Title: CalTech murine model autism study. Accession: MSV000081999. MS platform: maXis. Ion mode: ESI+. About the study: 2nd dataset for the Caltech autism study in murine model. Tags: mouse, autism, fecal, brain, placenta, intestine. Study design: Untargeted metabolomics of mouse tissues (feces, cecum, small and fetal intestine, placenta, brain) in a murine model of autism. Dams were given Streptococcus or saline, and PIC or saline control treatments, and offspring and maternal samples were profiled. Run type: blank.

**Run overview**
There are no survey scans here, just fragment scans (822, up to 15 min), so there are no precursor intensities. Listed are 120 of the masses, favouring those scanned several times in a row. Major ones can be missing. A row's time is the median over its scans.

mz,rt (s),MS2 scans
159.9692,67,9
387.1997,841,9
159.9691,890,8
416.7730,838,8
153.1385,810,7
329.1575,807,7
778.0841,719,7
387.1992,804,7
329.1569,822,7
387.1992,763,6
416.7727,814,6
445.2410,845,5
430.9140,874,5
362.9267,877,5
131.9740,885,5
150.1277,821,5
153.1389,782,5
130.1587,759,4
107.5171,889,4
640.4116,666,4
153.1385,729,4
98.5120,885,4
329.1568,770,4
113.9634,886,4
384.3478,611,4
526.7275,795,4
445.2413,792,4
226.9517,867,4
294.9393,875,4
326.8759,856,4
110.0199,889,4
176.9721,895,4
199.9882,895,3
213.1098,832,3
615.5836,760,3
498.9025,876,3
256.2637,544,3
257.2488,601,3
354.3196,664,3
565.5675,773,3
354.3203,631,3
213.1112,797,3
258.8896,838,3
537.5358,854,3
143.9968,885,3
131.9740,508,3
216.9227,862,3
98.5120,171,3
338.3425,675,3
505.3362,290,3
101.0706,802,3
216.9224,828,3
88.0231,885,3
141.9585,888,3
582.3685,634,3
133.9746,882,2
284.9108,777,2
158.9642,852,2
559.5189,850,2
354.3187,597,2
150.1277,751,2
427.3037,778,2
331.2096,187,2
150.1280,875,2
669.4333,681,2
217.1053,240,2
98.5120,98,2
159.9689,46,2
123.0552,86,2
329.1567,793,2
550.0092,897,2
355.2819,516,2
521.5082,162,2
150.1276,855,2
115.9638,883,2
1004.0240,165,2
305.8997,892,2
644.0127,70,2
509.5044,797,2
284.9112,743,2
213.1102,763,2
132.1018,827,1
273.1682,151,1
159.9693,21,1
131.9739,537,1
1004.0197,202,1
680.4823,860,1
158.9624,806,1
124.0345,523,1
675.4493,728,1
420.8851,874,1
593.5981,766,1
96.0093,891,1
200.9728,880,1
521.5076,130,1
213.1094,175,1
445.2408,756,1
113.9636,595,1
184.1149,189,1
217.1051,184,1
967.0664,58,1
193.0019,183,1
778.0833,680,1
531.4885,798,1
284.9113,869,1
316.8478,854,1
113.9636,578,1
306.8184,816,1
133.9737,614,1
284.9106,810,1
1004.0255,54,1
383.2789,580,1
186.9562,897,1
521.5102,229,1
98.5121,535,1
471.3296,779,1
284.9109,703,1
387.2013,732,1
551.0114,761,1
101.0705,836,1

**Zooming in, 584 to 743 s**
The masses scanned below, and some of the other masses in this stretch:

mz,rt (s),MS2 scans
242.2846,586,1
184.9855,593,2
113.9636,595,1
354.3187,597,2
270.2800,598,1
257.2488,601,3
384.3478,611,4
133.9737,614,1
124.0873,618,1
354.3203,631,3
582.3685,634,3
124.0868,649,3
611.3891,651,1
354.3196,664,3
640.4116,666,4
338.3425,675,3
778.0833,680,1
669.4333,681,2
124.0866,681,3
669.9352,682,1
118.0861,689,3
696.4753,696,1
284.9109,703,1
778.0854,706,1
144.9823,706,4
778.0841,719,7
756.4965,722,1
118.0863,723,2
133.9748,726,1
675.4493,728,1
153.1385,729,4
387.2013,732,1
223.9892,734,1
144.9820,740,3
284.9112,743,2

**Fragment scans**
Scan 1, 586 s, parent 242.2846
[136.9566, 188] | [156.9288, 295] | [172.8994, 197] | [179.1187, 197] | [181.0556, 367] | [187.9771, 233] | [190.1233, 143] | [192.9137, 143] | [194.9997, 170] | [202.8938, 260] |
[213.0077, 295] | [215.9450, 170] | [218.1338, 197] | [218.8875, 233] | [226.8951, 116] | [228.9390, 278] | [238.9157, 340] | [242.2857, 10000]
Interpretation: Tentative composition C16H36N+.

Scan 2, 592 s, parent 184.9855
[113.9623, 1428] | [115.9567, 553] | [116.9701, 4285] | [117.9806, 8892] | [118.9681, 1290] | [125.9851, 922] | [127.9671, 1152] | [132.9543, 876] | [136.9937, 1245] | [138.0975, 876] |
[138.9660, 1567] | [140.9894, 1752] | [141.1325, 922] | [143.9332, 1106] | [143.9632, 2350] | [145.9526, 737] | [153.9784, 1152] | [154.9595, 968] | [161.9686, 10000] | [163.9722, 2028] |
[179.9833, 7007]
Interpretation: Likely inorganic or metal-containing ion. Confidence 0.80.

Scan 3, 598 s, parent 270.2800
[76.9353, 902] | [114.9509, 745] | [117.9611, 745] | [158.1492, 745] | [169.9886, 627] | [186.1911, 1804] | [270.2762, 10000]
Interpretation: Tentative composition C17H36NO+. This scan alone may not settle the call.

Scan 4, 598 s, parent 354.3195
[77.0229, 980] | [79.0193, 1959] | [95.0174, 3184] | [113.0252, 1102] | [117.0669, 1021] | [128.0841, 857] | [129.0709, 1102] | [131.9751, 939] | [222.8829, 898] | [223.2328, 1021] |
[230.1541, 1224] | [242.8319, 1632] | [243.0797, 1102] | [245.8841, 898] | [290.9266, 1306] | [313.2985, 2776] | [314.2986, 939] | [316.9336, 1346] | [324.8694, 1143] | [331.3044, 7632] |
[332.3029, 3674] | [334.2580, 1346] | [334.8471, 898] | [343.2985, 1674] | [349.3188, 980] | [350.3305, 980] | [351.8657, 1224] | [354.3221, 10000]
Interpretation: Not annotated.

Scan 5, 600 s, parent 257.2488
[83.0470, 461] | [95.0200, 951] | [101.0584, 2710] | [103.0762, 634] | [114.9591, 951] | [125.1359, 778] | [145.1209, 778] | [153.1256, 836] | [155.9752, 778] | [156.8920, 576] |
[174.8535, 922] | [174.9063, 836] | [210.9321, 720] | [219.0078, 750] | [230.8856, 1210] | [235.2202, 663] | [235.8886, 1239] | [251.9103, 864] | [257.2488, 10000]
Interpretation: Ion formula C16H33O2+; adduct and structure open. This scan alone may not settle the call.

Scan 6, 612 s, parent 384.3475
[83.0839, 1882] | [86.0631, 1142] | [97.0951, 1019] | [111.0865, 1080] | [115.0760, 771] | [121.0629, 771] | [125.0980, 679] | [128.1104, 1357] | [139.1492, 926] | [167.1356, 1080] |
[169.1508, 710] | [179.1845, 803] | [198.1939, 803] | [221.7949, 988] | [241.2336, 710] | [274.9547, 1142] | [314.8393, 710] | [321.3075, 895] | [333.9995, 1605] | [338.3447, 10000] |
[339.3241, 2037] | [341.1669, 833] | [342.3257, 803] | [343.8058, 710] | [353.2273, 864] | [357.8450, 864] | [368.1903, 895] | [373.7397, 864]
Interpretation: Ion formula C23H46NO3+; adduct and structure open.

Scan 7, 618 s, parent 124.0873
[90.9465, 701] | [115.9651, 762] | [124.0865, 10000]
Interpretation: Tentative composition C6H10N3+. This scan alone may not settle the call.

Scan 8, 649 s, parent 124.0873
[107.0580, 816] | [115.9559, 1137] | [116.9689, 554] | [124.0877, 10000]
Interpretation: Tentative composition C6H10N3+. This scan alone may not settle the call.

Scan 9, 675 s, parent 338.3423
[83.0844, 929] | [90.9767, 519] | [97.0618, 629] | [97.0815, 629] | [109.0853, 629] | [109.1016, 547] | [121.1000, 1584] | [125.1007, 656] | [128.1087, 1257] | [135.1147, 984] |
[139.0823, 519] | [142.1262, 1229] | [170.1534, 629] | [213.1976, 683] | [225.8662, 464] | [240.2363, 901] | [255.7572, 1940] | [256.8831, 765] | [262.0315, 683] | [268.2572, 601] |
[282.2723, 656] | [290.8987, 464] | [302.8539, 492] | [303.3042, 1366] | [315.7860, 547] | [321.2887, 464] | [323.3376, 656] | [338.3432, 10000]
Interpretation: Tentative composition C22H44NO+. This scan alone may not settle the call.

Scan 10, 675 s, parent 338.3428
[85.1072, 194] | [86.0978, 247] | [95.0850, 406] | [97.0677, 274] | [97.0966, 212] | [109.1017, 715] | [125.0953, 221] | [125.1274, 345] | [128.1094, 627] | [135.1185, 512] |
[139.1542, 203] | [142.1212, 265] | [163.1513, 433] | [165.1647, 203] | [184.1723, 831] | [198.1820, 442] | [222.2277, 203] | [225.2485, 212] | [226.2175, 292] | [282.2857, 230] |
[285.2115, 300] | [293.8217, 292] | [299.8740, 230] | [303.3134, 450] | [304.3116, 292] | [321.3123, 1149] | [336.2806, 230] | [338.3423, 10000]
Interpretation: A weak lead: FA 22:1 amide, C22H43NO, [M+H]+.

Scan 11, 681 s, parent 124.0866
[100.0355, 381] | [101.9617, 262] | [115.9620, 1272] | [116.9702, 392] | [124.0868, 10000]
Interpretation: Tentative composition C6H10N3+.

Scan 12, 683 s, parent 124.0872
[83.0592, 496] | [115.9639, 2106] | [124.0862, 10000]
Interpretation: Ion formula C6H10N3+; adduct and structure open. This scan alone may not settle the call.

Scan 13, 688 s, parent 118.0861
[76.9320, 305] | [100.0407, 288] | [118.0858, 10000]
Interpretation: Tentative composition C5H12NO2+. This scan alone may not settle the call.

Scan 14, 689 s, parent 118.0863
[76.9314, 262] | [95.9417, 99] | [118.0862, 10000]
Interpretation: Tentative composition C5H12NO2+. This scan alone may not settle the call.

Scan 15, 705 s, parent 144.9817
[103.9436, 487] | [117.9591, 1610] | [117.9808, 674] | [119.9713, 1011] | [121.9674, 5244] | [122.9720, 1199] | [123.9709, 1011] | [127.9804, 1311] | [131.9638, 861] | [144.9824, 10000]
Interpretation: Likely inorganic or metal-containing ion. Confidence 0.80.

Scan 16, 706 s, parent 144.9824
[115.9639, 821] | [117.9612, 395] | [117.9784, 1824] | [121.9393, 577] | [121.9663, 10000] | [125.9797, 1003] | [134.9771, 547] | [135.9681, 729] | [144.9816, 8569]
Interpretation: Tentative composition C5H2N2NaS+. This scan alone may not settle the call. Much of the strong signal is not assigned to this ion.

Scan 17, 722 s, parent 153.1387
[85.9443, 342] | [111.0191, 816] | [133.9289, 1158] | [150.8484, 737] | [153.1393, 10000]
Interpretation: Tentative composition C9H17N2+. This scan alone may not settle the call.

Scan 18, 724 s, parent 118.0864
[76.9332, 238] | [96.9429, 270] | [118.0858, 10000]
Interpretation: Tentative composition C5H12NO2+. This scan alone may not settle the call.

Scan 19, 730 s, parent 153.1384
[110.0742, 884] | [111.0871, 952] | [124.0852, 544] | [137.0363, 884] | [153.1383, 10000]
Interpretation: Tentative composition C9H17N2+.

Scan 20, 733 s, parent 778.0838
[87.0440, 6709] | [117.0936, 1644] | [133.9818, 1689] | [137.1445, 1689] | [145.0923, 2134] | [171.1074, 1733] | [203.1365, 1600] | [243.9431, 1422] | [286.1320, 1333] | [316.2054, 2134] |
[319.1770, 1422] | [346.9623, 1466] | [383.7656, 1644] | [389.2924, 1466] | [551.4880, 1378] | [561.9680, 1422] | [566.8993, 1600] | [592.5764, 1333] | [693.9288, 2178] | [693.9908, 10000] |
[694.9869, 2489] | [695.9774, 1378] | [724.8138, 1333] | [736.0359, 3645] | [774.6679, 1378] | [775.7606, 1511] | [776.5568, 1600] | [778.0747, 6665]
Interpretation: Neutral losses: C3H6 to 736.0359.

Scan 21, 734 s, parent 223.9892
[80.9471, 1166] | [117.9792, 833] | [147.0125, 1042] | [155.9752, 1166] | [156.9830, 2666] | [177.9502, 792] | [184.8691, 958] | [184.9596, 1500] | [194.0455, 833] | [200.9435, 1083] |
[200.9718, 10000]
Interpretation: Likely inorganic or metal-containing ion. Confidence 0.80.

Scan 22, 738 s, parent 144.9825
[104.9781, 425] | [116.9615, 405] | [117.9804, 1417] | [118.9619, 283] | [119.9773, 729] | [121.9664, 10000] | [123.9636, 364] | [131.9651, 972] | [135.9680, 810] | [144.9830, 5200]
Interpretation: Likely inorganic or metal-containing ion. Confidence 0.80.

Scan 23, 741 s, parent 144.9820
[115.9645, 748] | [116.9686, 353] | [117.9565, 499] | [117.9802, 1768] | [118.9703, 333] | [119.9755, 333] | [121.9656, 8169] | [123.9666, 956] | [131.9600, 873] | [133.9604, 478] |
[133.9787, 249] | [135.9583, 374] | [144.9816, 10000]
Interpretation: Likely inorganic or metal-containing ion. Confidence 0.80.

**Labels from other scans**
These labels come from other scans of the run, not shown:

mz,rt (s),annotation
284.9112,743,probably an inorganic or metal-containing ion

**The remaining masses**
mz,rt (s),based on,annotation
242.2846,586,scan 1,tentatively C16H36N+
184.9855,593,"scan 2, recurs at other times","probably an inorganic or metal-containing ion (perhaps background, or a peak's tail)"
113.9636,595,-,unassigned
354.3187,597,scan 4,unassigned
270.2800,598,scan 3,tentatively C17H36NO+
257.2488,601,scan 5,probably C16H33O2+
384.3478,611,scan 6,probably C23H46NO3+
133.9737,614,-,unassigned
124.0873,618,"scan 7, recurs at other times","tentatively C6H10N3+ (perhaps background, or a peak's tail)"
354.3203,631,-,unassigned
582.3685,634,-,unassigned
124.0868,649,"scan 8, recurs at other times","tentatively C6H10N3+ (perhaps background, or a peak's tail)"
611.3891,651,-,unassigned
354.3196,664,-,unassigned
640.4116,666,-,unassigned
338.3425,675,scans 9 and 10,"tentatively FA 22:1 amide, C22H43NO [M+H]+, usually a lab contaminant"
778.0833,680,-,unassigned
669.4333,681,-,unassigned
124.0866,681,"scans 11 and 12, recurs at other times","tentatively C6H10N3+ (perhaps background, or a peak's tail)"
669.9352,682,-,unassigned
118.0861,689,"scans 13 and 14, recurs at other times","tentatively C5H12NO2+ (perhaps background, or a peak's tail)"
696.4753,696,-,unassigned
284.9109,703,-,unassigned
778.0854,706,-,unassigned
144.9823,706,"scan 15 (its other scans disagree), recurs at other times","probably an inorganic or metal-containing ion (perhaps background, or a peak's tail)"
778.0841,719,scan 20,unassigned
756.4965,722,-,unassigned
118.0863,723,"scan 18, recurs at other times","tentatively C5H12NO2+ (perhaps background, or a peak's tail)"
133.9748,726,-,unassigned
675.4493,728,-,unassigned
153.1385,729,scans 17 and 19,tentatively C9H17N2+
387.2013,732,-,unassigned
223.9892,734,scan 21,probably an inorganic or metal-containing ion
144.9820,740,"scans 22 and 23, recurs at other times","probably an inorganic or metal-containing ion (perhaps background, or a peak's tail)"